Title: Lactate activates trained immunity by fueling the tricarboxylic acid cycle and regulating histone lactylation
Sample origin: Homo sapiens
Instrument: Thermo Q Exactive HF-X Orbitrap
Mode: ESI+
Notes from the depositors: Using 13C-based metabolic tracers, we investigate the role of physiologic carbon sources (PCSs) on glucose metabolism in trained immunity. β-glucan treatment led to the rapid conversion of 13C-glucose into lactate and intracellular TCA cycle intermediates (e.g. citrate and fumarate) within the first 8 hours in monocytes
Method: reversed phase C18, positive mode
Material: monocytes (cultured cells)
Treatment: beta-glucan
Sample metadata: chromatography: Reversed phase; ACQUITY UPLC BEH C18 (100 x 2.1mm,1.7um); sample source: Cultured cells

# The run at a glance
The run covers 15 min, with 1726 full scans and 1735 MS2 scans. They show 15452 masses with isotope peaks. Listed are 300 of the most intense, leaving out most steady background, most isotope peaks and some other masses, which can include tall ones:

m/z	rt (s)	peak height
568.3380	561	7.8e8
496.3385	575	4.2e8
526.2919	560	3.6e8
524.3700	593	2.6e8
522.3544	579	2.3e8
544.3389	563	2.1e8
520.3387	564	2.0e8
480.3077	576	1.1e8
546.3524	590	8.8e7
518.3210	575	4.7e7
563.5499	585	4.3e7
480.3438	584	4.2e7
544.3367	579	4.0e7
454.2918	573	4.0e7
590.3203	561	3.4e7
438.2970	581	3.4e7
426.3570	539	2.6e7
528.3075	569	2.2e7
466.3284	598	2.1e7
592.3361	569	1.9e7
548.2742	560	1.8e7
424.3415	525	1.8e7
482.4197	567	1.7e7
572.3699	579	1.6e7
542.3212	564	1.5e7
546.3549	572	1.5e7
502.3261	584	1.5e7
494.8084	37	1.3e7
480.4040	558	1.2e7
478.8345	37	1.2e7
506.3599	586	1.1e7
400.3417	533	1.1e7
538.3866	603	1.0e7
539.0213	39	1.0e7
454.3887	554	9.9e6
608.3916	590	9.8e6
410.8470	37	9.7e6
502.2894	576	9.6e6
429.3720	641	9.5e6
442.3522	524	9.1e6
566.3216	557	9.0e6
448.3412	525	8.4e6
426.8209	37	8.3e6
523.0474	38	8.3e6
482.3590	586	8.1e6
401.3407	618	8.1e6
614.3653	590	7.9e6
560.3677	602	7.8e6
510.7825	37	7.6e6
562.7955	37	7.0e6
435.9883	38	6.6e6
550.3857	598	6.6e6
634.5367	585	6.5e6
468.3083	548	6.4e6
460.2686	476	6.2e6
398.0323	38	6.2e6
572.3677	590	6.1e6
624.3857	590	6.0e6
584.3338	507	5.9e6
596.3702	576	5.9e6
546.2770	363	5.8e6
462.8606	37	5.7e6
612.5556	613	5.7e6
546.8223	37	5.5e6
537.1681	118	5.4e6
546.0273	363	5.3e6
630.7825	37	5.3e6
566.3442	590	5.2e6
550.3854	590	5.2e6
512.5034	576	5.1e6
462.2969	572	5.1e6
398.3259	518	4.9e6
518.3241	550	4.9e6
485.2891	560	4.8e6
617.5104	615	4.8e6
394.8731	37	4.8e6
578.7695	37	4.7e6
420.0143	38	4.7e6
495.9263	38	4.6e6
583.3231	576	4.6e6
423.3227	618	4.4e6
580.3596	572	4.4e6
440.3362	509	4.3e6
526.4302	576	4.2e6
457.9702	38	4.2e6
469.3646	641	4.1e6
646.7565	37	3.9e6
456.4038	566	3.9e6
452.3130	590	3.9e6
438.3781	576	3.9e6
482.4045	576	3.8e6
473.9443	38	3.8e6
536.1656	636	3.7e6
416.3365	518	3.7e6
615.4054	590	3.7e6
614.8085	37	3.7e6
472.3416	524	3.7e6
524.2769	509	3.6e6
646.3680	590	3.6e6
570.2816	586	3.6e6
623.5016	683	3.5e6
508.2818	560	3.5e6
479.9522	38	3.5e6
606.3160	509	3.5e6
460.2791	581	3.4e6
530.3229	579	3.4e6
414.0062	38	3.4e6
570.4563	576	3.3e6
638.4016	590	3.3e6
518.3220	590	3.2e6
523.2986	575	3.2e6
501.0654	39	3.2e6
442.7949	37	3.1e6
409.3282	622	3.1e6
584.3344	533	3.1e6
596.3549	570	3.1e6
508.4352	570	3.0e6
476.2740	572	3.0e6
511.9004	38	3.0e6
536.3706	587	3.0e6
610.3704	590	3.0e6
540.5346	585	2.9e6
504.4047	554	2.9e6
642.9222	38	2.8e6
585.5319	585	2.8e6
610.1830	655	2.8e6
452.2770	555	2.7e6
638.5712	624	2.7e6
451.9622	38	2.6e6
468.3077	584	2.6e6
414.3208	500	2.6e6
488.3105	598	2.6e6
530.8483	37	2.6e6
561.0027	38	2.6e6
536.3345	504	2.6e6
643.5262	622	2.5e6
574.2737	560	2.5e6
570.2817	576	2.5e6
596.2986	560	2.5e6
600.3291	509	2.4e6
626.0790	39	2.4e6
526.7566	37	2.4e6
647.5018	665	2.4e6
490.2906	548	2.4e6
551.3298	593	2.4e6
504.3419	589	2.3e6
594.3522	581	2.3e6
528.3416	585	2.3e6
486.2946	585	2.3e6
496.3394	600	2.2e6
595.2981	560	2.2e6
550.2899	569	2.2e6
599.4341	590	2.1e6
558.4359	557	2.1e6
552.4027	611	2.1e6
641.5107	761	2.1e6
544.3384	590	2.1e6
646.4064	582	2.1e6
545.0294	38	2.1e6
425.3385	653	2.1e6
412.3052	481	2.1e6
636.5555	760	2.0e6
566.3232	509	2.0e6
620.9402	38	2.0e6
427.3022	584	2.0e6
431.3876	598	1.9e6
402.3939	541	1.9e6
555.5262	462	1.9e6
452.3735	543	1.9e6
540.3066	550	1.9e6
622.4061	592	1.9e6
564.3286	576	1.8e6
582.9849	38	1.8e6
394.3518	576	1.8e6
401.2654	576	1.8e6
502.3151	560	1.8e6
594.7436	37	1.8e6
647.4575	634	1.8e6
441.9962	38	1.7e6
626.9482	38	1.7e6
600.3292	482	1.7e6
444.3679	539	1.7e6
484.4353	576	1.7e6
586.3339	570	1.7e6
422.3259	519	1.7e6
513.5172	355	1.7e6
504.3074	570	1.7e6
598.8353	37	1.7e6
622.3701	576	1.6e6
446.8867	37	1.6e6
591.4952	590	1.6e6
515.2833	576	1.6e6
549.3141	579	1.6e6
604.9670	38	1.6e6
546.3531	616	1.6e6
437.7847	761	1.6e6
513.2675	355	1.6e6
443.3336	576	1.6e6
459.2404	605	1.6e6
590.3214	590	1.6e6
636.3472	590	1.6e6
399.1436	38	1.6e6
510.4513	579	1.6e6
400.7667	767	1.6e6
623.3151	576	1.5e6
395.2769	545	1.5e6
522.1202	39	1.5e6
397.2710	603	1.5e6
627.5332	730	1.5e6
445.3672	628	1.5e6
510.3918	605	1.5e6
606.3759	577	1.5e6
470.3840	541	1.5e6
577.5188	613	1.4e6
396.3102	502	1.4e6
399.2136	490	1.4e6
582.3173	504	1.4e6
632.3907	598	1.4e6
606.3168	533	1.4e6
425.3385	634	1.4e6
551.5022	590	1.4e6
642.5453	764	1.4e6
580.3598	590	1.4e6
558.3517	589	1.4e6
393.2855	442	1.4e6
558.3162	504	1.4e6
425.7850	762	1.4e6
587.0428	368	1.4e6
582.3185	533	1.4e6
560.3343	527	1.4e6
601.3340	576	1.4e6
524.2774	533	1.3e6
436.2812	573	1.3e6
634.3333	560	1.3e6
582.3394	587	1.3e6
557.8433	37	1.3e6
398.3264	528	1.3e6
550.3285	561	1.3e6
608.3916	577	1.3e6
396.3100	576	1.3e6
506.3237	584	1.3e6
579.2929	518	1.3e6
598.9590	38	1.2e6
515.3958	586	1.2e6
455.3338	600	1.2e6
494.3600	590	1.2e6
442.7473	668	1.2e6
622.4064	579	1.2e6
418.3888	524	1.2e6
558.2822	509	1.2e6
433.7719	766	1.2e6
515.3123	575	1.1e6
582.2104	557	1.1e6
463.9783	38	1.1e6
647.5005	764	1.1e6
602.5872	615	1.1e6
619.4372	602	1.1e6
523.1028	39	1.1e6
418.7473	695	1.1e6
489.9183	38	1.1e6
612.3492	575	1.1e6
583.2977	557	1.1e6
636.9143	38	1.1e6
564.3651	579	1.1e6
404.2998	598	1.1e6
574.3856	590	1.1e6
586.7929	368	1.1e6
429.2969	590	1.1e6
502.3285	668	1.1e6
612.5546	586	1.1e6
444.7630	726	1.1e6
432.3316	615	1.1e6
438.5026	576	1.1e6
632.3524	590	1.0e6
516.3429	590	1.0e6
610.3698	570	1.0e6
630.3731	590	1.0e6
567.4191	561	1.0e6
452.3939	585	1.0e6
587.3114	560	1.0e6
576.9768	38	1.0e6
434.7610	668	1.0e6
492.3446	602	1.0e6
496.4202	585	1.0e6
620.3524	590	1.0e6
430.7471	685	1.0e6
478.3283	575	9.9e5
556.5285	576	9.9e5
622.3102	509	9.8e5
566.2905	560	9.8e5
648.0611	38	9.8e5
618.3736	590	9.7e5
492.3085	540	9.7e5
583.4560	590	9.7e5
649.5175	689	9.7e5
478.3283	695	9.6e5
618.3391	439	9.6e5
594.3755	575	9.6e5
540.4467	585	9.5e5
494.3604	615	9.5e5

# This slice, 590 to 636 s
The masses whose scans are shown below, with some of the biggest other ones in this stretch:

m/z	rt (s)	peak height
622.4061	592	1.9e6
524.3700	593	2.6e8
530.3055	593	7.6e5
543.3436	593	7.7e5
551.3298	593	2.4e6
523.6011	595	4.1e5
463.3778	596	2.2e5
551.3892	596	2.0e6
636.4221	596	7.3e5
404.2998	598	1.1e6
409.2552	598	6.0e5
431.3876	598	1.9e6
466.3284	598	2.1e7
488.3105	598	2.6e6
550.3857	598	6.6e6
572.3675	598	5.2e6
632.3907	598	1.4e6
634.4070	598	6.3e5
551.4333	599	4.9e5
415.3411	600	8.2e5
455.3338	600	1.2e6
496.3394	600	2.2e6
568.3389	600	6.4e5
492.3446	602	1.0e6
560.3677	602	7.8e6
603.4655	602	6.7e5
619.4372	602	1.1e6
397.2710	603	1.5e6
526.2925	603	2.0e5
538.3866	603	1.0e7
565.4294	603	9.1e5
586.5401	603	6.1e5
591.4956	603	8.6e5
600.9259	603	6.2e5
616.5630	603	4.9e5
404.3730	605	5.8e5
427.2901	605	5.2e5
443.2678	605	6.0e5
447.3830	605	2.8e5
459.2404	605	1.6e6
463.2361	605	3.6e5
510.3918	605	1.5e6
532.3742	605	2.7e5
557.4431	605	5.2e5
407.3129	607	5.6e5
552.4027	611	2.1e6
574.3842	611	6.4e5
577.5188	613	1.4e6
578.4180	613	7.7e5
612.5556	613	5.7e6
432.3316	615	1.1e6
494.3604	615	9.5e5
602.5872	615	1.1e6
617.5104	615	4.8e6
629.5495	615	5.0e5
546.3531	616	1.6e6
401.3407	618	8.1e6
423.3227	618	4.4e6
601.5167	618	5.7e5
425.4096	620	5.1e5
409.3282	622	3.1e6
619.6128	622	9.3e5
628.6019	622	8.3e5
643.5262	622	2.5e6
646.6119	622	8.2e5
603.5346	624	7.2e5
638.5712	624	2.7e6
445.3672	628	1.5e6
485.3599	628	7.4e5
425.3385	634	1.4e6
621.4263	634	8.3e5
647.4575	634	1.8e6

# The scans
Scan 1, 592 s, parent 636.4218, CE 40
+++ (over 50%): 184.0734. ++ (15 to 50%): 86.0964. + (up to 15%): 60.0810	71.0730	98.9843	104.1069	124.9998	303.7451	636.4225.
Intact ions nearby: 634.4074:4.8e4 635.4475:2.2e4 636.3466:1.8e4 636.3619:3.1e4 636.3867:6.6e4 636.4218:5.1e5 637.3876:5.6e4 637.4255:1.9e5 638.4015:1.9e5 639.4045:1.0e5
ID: The ion is C32H63NO9P+. Estimated probability 0.99. Likely class: Glycerophospholipids.
Assigned peaks: m/z 86.0964 C5H12N+; m/z 124.9998 C2H6O4P+; m/z 636.4225 C32H63NO9P+ (precursor)

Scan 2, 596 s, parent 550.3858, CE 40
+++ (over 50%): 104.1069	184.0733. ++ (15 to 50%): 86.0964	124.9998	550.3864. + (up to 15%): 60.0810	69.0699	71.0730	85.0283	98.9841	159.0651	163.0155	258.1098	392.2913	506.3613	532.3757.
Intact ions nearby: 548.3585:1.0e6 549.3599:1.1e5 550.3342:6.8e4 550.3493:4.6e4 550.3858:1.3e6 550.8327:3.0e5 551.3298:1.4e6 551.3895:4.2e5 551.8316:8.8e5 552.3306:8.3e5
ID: lysophosphatidylcholine; LPC 20:1; C28H56NO7P; [M+H]+.
Assigned peaks: m/z 60.0810 C3H10N+; m/z 86.0964 C5H12N+; m/z 104.1069 C5H14NO+; m/z 124.9998 C2H6O4P+; m/z 532.3757 C28H55NO6P+ (H2O lost); m/z 550.3864 C28H57NO7P+ (precursor)

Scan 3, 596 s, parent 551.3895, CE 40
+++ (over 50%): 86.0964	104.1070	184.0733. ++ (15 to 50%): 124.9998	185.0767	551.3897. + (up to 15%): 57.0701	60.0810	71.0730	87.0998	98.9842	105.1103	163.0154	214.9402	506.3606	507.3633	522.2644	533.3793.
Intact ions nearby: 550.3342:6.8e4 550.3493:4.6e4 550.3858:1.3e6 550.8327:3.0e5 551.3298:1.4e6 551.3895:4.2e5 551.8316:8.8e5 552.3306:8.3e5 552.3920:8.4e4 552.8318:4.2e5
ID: Lipid LPC 20:1 (C28H56NO7P, [M+H]+); chains and positions are not fixed. What was isolated is the M+1 isotope of that ion. Estimated probability 0.92. The spectrum may be mixed.

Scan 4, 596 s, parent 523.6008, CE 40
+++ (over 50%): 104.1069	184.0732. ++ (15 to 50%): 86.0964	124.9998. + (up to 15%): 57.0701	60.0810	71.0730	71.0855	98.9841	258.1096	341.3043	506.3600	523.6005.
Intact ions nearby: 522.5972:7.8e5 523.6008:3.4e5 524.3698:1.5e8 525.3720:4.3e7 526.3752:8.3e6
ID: Low-mass fragments fit 104.1069 C5H14NO+, 86.0964 C5H12N+, 60.0810 C3H10N+. Commonly read as 104.1069 (choline), though other structures fit. No confident formula. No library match. The spectrum may be mixed.

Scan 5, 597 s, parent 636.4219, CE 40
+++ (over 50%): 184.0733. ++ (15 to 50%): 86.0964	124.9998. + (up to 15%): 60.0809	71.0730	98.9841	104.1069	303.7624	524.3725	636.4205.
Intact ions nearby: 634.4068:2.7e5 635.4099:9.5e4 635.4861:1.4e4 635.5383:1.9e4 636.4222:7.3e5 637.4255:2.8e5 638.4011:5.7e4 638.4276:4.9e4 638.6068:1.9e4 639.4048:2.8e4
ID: The ion is C32H63NO9P+. Estimated probability 0.99. Likely class: Glycerophospholipids.
Assigned peaks: m/z 60.0809 C3H10N+; m/z 86.0964 C5H12N+; m/z 124.9998 C2H6O4P+; m/z 636.4205 C32H63NO9P+ (precursor)

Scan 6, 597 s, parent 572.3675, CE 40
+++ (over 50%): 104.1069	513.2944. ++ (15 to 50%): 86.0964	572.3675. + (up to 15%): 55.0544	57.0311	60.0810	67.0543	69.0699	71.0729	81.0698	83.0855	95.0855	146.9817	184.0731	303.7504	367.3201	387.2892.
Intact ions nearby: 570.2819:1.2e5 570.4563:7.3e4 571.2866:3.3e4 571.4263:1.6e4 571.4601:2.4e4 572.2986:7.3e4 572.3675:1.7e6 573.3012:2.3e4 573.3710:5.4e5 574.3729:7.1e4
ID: Comes out with scan 2, and the two masses fit one molecule, C28H56NO7P, as [M+H]+ there and [M+Na]+ here. That would make the ion C28H56NNaO7P+.
Assigned peaks: m/z 86.0964 C5H12N+; m/z 104.1069 C5H14NO+; m/z 146.9817 C2H5NaO4P+; m/z 513.2944 C25H47NaO7P+ (C3H9N lost); m/z 572.3675 C28H56NNaO7P+ (precursor)

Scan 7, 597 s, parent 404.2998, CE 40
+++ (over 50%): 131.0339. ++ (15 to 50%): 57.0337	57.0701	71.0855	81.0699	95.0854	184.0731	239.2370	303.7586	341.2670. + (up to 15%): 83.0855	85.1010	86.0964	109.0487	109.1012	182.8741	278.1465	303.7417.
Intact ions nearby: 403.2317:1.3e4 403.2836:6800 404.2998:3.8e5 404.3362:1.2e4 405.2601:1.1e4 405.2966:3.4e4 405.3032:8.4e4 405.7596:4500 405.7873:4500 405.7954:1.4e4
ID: Tentative composition C21H42NO6+. Estimated probability 0.79.
Assigned peaks: m/z 57.0337 C3H5O+; m/z 57.0701 C4H9+; m/z 71.0855 C5H11+; m/z 81.0699 C6H9+; m/z 83.0855 C6H11+; m/z 85.1010 C6H13+; m/z 95.0854 C7H11+; m/z 109.0487 C3H9O4+; m/z 109.1012 C8H13+; m/z 131.0339 C5H7O4+; m/z 239.2370 C16H31O+

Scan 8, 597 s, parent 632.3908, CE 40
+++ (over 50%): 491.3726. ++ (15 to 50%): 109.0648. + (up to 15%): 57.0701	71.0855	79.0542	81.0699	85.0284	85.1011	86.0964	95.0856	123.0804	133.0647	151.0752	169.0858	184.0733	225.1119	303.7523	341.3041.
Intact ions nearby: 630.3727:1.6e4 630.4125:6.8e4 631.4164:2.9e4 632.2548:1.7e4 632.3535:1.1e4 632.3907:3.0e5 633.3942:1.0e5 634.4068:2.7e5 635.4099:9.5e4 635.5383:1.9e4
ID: Tentative composition C32H59NO9P+. Estimated probability 0.69.
Assigned peaks: m/z 57.0701 C4H9+; m/z 71.0855 C5H11+; m/z 79.0542 C6H7+; m/z 81.0699 C6H9+; m/z 85.0284 C4H5O2+; m/z 85.1011 C6H13+; m/z 95.0856 C7H11+; m/z 109.0648 C7H9O+; m/z 133.0647 C9H9O+; m/z 151.0752 C9H11O2+; m/z 169.0858 C9H13O3+; m/z 225.1119 C12H17O4+; m/z 341.3041 C21H41O3+; m/z 491.3726 C30H51O5+

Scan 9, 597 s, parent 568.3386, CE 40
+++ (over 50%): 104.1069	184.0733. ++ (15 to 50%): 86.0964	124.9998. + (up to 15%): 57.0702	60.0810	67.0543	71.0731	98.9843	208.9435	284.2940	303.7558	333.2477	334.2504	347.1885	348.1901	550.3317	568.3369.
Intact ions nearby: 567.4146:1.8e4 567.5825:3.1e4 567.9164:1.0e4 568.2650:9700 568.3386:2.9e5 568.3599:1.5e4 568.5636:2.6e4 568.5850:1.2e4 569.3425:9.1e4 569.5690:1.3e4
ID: [M+H]+ of LPC 22:6, C30H50NO7P (rule-based lipid annotation). The chain is known only by its carbons and double bonds.
Assigned peaks: m/z 60.0810 C3H10N+; m/z 86.0964 C5H12N+; m/z 104.1069 C5H14NO+; m/z 124.9998 C2H6O4P+; m/z 284.2940 C18H38NO+; m/z 334.2504 C17H37NO3P+; m/z 568.3369 C30H51NO7P+ (precursor)

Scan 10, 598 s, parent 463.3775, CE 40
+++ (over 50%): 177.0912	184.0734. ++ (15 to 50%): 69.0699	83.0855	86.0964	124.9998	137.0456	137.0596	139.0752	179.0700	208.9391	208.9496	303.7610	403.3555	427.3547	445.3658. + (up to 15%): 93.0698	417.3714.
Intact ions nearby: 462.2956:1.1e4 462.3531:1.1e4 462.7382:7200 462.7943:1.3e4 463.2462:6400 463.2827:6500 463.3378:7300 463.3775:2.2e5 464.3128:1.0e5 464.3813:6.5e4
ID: Losses from the precursor: CH2O2 to 417.3714, C2H4O2 to 403.3555. Low-mass fragments fit 137.0456 C5H5N4O+, 93.0698 C7H9+, 86.0964 C5H12N+, 83.0855 C6H11+, 69.0699 C5H9+. No confident formula. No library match.

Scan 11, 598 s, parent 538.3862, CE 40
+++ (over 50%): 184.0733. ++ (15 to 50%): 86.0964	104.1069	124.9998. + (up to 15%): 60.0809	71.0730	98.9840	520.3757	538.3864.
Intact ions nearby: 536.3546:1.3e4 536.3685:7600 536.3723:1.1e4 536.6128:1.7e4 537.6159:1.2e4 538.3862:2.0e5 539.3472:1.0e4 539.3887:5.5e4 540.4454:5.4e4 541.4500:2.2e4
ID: lysophosphatidylcholine; LPC 19:0; C27H56NO7P; [M+H]+.
Assigned peaks: m/z 60.0809 C3H10N+; m/z 86.0964 C5H12N+; m/z 104.1069 C5H14NO+; m/z 124.9998 C2H6O4P+; m/z 538.3864 C27H57NO7P+ (precursor)

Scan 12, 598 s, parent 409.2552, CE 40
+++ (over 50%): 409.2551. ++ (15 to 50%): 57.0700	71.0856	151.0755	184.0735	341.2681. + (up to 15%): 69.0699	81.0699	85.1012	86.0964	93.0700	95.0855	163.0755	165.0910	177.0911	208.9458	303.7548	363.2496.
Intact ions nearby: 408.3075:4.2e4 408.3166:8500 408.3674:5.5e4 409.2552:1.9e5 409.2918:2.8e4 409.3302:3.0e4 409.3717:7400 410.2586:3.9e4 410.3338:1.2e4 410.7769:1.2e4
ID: Losses from the precursor: CH2O2 to 363.2496. Low-mass fragments fit 95.0855 C7H11+, 93.0700 C7H9+, 86.0964 C5H12N+, 85.1012 C6H13+, 81.0699 C6H9+, 71.0856 C5H11+, 69.0699 C5H9+, 57.0700 C4H9+. No confident formula. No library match.

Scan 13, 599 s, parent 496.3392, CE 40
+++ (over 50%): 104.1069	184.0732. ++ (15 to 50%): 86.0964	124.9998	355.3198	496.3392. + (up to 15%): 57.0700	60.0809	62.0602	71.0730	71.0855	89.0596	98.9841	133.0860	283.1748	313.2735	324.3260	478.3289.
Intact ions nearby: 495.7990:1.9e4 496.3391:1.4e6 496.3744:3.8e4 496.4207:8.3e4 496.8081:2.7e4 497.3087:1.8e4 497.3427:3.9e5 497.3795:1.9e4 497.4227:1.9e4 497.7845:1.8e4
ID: The ion is C24H51NO7P+. Estimated probability 1.00. Likely class: Glycerophospholipids.
Assigned peaks: m/z 60.0809 C3H10N+; m/z 86.0964 C5H12N+; m/z 104.1069 C5H14NO+; m/z 124.9998 C2H6O4P+; m/z 355.3198 C22H43O3+; m/z 478.3289 C24H49NO6P+ (H2O lost); m/z 496.3392 C24H51NO7P+ (precursor)

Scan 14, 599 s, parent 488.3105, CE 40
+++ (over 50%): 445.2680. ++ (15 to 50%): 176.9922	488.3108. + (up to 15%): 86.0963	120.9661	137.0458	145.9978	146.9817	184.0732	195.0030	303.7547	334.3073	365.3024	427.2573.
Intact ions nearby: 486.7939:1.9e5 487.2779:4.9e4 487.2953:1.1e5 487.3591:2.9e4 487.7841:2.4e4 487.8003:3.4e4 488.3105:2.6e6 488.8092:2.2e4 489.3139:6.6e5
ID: Likely the lipid LPE O-18:1 (C23H48NO6P, [M+Na]+). Estimated probability 0.72.
Assigned peaks: m/z 145.9978 C2H6NNaO3P+; m/z 176.9922 C3H7NaO5P+; m/z 195.0030 C3H9NaO6P+; m/z 427.2573 C21H41NaO5P+ (C2H7NO lost); m/z 445.2680 C21H43NaO6P+ (C2H5N lost); m/z 488.3108 C23H48NNaO6P+ (precursor)

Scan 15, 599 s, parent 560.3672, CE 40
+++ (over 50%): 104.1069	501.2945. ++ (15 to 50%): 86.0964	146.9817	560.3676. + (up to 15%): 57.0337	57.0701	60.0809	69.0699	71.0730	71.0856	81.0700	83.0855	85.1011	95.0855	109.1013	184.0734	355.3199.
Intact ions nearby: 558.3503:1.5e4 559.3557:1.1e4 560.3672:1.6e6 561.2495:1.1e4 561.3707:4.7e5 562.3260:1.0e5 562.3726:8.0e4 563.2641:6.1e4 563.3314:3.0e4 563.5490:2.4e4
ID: Comes out with scan 11, and the two masses fit one molecule, C27H56NO7P, as [M+H]+ there and [M+Na]+ here. Tentatively the lipid LPC 19:0 (C27H56NO7P, [M+Na]+). Estimated probability 0.50.
Assigned peaks: m/z 57.0701 C4H9+; m/z 71.0856 C5H11+; m/z 86.0964 C5H12N+; m/z 95.0855 C7H11+; m/z 104.1069 C5H14NO+; m/z 146.9817 C2H5NaO4P+; m/z 355.3199 C22H43O3+; m/z 501.2945 C24H47NaO7P+ (C3H9N lost); m/z 560.3676 C27H56NNaO7P+ (precursor)

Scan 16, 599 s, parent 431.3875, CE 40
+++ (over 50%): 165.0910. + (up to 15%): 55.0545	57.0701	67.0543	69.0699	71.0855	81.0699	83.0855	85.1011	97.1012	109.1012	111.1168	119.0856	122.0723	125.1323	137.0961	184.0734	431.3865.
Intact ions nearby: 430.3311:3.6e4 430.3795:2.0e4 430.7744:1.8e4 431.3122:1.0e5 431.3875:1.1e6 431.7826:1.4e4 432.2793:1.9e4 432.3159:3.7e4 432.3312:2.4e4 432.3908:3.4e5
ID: C29H50O2, seen as [M+H]+. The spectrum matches alpha-Tocopherol, Cc1c(C)c2c(c(C)c1O)CCC(C)(CCCC(C)CCCC(C)CCCC(C)C)O2 (MSI level 2). Chain isomers are possible. Belongs to Lipids and lipid-like molecules / Prenol lipids.
Assigned peaks: m/z 57.0701 C4H9+; m/z 71.0855 C5H11+; m/z 83.0855 C6H11+; m/z 97.1012 C7H13+; m/z 111.1168 C8H15+; m/z 125.1323 C9H17+; m/z 165.0910 C10H13O2+; m/z 431.3865 C29H51O2+ (precursor)

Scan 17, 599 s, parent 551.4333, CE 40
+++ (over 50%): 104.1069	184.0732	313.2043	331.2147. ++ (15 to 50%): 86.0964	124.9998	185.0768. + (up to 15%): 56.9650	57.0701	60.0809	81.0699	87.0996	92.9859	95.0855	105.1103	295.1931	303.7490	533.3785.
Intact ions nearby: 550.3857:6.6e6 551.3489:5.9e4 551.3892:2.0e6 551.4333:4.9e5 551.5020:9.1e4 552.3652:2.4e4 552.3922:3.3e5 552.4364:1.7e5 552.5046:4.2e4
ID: Low-mass fragments fit 104.1069 C5H14NO+, 86.0964 C5H12N+, 60.0809 C3H10N+. Commonly read as 104.1069 (choline), though other structures fit. No confident formula. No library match. The spectrum may be mixed.

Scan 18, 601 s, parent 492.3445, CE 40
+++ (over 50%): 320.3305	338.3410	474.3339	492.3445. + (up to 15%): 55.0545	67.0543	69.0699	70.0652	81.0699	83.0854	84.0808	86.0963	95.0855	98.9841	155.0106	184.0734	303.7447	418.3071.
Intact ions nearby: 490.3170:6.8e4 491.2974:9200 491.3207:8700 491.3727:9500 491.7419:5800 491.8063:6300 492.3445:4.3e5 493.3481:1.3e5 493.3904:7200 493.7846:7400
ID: Lipid LPE O-20:2 (C25H50NO6P, [M+H]+); chains and positions are not fixed. Estimated probability 0.91.
Assigned peaks: m/z 55.0545 C4H7+; m/z 67.0543 C5H7+; m/z 69.0699 C5H9+; m/z 70.0652 C4H8N+; m/z 81.0699 C6H9+; m/z 83.0854 C6H11+; m/z 84.0808 C5H10N+; m/z 86.0963 C5H12N+; m/z 95.0855 C7H11+; m/z 98.9841 H4O4P+; m/z 155.0106 C3H8O5P+; m/z 320.3305 C22H42N+; m/z 338.3410 C22H44NO+; m/z 418.3071 C22H45NO4P+ (C3H6O2 lost); m/z 474.3339 C25H49NO5P+ (H2O lost); m/z 492.3445 C25H51NO6P+ (precursor)

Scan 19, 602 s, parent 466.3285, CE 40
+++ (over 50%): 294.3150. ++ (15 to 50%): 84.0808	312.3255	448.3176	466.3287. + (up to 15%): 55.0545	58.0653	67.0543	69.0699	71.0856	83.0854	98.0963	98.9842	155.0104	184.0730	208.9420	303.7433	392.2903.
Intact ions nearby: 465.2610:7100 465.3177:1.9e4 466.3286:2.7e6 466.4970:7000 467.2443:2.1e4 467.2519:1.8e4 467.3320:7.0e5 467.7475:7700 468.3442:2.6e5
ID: Comes out with scan 14, and together they fit one molecule, C23H48NO6P, as [M+Na]+ there and [M+H]+ here. So this ion is probably C23H49NO6P+.
Assigned peaks: m/z 84.0808 C5H10N+; m/z 155.0104 C3H8O5P+; m/z 294.3150 C20H40N+; m/z 312.3255 C20H42NO+; m/z 448.3176 C23H47NO5P+ (H2O lost); m/z 466.3287 C23H49NO6P+ (precursor)

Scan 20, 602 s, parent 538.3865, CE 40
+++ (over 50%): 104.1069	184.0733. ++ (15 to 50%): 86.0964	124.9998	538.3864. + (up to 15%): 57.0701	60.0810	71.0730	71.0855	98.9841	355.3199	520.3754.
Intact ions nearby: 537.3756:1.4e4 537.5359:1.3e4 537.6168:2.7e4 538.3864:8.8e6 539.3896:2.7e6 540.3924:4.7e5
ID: LPC 19:0, C27H56NO7P, [M+H]+; lysophosphatidylcholine by its class-specific fragments.
Assigned peaks: m/z 60.0810 C3H10N+; m/z 86.0964 C5H12N+; m/z 104.1069 C5H14NO+; m/z 124.9998 C2H6O4P+; m/z 520.3754 C27H55NO6P+ (H2O lost); m/z 538.3864 C27H57NO7P+ (precursor)

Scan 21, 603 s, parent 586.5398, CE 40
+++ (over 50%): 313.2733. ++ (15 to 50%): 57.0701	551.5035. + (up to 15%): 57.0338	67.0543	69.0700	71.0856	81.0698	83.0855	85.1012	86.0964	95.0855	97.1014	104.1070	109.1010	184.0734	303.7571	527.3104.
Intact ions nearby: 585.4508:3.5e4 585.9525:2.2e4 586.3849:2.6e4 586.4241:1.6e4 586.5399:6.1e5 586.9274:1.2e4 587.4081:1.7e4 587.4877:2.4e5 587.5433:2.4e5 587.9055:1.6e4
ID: diacylglycerol; DG 16:0_16:0; C35H68O5; [M+NH4]+. The spectrum gives chain length, not branching or attachment site.
Assigned peaks: m/z 57.0701 C4H9+; m/z 69.0700 C5H9+; m/z 71.0856 C5H11+; m/z 81.0698 C6H9+; m/z 83.0855 C6H11+; m/z 85.1012 C6H13+; m/z 95.0855 C7H11+; m/z 313.2733 C19H37O3+; m/z 551.5035 C35H67O4+ (H2O + NH3 lost)

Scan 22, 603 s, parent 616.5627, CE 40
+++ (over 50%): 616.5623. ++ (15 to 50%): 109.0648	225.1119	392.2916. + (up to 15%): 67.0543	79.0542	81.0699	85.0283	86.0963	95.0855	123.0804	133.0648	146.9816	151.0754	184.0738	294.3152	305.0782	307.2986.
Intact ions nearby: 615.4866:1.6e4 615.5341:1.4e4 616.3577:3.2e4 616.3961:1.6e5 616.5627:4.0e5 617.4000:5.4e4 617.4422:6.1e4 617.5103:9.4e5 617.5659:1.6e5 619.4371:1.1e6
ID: Low-mass fragments fit 123.0804 C8H11O+, 109.0648 C7H9O+, 95.0855 C7H11+, 86.0963 C5H12N+, 85.0283 C4H5O2+, 81.0699 C6H9+, 79.0542 C6H7+, 67.0543 C5H7+. No confident formula. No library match.

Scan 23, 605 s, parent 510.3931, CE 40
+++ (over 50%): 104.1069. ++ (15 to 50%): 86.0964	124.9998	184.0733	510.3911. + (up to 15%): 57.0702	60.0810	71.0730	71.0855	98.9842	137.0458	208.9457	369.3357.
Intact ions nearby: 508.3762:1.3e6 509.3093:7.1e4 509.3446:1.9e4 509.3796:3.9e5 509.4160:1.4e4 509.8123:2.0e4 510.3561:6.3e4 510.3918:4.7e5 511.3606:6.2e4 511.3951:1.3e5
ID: [M+H]+ of LPC O-18:0, C26H56NO6P; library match, given at the level the spectrum supports. Compound class: ether lysophosphatidylcholine.
Assigned peaks: m/z 57.0702 C4H9+; m/z 60.0810 C3H10N+; m/z 71.0855 C5H11+; m/z 86.0964 C5H12N+; m/z 104.1069 C5H14NO+; m/z 124.9998 C2H6O4P+; m/z 510.3911 C26H57NO6P+ (precursor)

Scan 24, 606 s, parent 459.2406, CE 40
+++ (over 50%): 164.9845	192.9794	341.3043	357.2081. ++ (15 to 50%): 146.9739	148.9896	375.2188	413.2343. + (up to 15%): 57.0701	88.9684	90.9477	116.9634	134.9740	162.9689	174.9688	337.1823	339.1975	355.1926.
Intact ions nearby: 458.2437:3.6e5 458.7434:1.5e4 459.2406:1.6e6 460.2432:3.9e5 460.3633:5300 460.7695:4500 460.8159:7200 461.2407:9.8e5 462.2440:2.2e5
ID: Losses from the precursor: CH2O2 to 413.2343. Low-mass fragments fit 57.0701 C4H9+. No confident formula. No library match.

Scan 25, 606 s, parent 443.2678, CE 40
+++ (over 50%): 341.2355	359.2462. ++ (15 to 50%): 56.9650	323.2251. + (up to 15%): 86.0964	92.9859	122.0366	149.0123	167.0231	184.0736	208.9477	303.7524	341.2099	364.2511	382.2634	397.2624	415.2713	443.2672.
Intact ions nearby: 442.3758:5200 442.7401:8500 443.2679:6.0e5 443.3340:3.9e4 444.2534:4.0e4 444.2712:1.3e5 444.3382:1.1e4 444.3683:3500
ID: Losses from the precursor: CH2O2 to 397.2624. Ranked ion formulas (unconfirmed): C21H39N4O4S+ 0.20. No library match.

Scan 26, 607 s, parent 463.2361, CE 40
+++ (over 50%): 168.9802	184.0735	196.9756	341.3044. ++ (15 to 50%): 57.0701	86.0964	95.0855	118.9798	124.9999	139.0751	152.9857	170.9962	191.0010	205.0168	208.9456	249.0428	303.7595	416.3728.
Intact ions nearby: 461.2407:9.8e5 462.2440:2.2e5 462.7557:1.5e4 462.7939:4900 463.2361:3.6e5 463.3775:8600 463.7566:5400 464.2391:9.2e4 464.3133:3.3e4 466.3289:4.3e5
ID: Low-mass fragments fit 95.0855 C7H11+, 86.0964 C5H12N+, 57.0701 C4H9+. No confident formula. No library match.

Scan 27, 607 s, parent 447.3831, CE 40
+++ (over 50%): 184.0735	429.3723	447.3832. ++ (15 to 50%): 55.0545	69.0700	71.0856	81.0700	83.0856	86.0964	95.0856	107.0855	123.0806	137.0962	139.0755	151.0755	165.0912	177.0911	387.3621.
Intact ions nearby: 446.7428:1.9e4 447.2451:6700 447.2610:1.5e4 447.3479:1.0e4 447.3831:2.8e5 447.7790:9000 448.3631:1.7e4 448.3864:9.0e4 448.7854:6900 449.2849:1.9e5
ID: Losses from the precursor: H2O to 429.3723, C2H4O2 to 387.3621. Low-mass fragments fit 137.0962 C9H13O+, 123.0806 C8H11O+, 107.0855 C8H11+, 95.0856 C7H11+, 86.0964 C5H12N+, 83.0856 C6H11+, 81.0700 C6H9+, 71.0856 C5H11+, 69.0700 C5H9+, 55.0545 C4H7+. No confident formula. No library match.

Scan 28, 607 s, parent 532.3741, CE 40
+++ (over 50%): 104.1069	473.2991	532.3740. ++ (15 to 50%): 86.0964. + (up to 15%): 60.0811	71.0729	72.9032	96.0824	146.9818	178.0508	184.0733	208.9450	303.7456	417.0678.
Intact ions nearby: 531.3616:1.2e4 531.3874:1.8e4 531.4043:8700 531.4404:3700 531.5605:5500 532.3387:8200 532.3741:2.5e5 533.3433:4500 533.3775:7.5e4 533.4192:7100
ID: Appears at about the same time as scan 23, and together they fit one molecule, C26H56NO6P, as [M+H]+ there and [M+Na]+ here. Lipid LPC O-18:0 (C26H56NO6P, [M+Na]+), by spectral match. Compound class: ether lysophosphatidylcholine.
Assigned peaks: m/z 60.0811 C3H10N+; m/z 86.0964 C5H12N+; m/z 104.1069 C5H14NO+; m/z 146.9818 C2H5NaO4P+; m/z 473.2991 C23H47NaO6P+ (C3H9N lost); m/z 532.3740 C26H56NNaO6P+ (precursor)

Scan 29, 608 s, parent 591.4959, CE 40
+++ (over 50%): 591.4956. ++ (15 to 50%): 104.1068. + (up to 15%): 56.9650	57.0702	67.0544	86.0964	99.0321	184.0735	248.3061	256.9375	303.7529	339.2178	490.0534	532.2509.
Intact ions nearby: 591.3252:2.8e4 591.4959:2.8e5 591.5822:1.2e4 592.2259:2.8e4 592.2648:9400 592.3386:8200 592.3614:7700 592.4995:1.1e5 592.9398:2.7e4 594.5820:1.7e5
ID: Elutes with scan 21, and the two masses fit one molecule, C35H68O5, as [M+NH4]+ there and [M+Na]+ here. From this scan alone: Low-mass fragments fit 104.1068 C5H14NO+, 86.0964 C5H12N+, 67.0544 C5H7+, 57.0702 C4H9+. Commonly read as 104.1068 (choline), though other structures fit. No confident formula. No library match.

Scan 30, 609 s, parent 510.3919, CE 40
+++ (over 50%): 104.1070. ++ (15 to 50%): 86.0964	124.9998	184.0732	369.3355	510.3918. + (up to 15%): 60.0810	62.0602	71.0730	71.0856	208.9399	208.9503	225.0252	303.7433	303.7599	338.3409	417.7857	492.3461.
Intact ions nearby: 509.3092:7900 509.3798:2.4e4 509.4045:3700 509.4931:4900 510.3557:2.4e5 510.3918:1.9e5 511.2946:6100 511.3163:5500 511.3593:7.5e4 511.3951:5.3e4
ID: C26H57NO6P+; most likely C26H56NO6P as [M+H]+. No structure assigned. Estimated probability 0.89. Likely class: Glycerophospholipids. The spectrum may be mixed.
Assigned peaks: m/z 60.0810 C3H10N+; m/z 71.0856 C5H11+; m/z 86.0964 C5H12N+; m/z 104.1070 C5H14NO+; m/z 124.9998 C2H6O4P+; m/z 338.3409 C22H44NO+; m/z 369.3355 C23H45O3+; m/z 510.3918 C26H57NO6P+ (precursor)

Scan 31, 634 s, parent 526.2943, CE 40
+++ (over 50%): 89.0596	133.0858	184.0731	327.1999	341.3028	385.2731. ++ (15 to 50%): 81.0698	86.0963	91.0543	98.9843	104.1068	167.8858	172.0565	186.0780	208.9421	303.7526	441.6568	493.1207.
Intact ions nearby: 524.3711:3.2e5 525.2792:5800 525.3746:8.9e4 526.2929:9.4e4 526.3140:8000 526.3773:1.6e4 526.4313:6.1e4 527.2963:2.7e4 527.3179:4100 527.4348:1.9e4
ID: Low-mass fragments fit 133.0858 C6H13O3+, 104.1068 C5H14NO+, 91.0543 C7H7+, 89.0596 C4H9O2+, 86.0963 C5H12N+, 81.0698 C6H9+. Commonly read as 133.0858 (polyethylene glycol unit), 104.1068 (choline), 91.0543 (benzyl or tropylium), though other structures fit. No confident formula. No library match.

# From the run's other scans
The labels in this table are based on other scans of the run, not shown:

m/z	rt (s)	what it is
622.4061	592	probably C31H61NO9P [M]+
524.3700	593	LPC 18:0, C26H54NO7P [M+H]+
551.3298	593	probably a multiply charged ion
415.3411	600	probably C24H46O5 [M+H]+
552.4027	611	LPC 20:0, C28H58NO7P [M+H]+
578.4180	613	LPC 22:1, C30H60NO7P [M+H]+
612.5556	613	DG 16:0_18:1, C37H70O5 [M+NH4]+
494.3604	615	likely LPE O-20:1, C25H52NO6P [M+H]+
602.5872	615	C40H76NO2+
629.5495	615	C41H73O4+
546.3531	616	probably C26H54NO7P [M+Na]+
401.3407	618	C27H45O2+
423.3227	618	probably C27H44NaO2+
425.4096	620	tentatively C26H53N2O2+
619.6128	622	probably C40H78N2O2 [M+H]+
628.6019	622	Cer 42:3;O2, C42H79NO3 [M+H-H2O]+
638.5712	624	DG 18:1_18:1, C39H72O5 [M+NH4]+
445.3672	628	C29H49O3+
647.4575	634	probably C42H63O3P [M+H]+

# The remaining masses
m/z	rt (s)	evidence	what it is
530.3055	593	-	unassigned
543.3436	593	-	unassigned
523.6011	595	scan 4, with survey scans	probably an isotope peak of 522.5975
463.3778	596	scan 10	unassigned
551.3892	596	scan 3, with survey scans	probably an isotope peak of 550.3857
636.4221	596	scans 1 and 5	C32H63NO9P+
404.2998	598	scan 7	tentatively C21H42NO6+
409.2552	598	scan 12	unassigned
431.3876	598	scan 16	putatively alpha-Tocopherol or an isomer, C29H50O2 [M+H]+
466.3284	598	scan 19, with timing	probably [M+H]+ of the molecule that gives 488.3105 (likely LPE O-18:1)
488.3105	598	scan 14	likely LPE O-18:1, C23H48NO6P [M+Na]+
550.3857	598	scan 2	LPC 20:1, C28H56NO7P [M+H]+
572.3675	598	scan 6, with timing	probably [M+Na]+ of the molecule that gives 550.3857 (LPC 20:1)
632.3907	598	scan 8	tentatively C32H59NO9P+
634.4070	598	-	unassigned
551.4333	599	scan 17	unassigned
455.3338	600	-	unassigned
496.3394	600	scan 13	C24H51NO7P+
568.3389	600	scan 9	LPC 22:6, C30H50NO7P [M+H]+
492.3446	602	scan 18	LPE O-20:2, C25H50NO6P [M+H]+
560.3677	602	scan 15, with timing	probably [M+Na]+ of the molecule that gives 538.3866 (LPC 19:0)
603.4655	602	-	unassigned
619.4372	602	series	likely an ethoxylated polymer, one of a series 44.026 Da apart in neutral mass
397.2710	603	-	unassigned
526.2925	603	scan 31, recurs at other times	unassigned (perhaps background, or a peak's tail)
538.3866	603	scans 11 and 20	LPC 19:0, C27H56NO7P [M+H]+
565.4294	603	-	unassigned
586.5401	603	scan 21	DG 16:0_16:0, C35H68O5 [M+NH4]+
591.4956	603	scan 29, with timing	probably [M+Na]+ of the molecule that gives 586.5401 (DG 16:0_16:0)
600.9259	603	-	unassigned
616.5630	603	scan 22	unassigned
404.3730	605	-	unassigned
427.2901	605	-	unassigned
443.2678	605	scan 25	unassigned
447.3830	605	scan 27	unassigned
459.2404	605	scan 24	unassigned
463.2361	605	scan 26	unassigned
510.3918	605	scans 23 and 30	putatively LPC O-18:0, C26H56NO6P [M+H]+
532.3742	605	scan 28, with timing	probably [M+Na]+ of the molecule that gives 510.3918 (putatively LPC O-18:0)
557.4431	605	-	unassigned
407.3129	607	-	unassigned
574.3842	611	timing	probably [M+Na]+ of the molecule that gives 552.4027 (LPC 20:0)
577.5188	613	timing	probably [M+H-H2O]+ of the molecule that gives 612.5556 (DG 16:0_18:1)
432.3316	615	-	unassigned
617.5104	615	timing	probably [M+Na]+ of the molecule that gives 612.5556 (DG 16:0_18:1)
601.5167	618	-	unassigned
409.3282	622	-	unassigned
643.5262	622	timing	probably [M+Na]+ of the molecule that gives 638.5712 (DG 18:1_18:1)
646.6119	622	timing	probably [M+H]+ of the molecule that gives 628.6019 (Cer 42:3;O2)
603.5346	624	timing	probably [M+H-H2O]+ of the molecule that gives 638.5712 (DG 18:1_18:1)
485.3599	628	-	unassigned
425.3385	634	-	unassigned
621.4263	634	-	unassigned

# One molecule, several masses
- At 598 s, 2 masses probably come from one molecule, LPC 20:1 (C28H56NO7P): 550.3857 [M+H]+ and 572.3675 [M+Na]+.
- At 598 s, 2 masses probably come from one molecule, likely LPE O-18:1 (C23H48NO6P): 488.3105 [M+Na]+ and 466.3284 [M+H]+.
- At 603 s, 2 masses probably come from one molecule, LPC 19:0 (C27H56NO7P): 538.3866 [M+H]+ and 560.3677 [M+Na]+.
- At 603 s, 2 masses probably come from one molecule, DG 16:0_16:0 (C35H68O5): 586.5401 [M+NH4]+ and 591.4956 [M+Na]+.
- At 605 s, 2 masses probably come from one molecule, putatively LPC O-18:0 (C26H56NO6P): 510.3918 [M+H]+ and 532.3742 [M+Na]+.
- At 611 s, 2 masses probably come from one molecule, LPC 20:0 (C28H58NO7P): 552.4027 [M+H]+ and 574.3842 [M+Na]+.
- At 613 s, 3 masses probably come from one molecule, DG 16:0_18:1 (C37H70O5): 612.5556 [M+NH4]+, 617.5104 [M+Na]+ and 577.5188 [M+H-H2O]+.
- At 622 s, 2 masses probably come from one molecule, Cer 42:3;O2 (C42H79NO3): 628.6019 [M+H-H2O]+ and 646.6119 [M+H]+.
- At 624 s, 3 masses probably come from one molecule, DG 18:1_18:1 (C39H72O5): 638.5712 [M+NH4]+, 643.5262 [M+Na]+ and 603.5346 [M+H-H2O]+.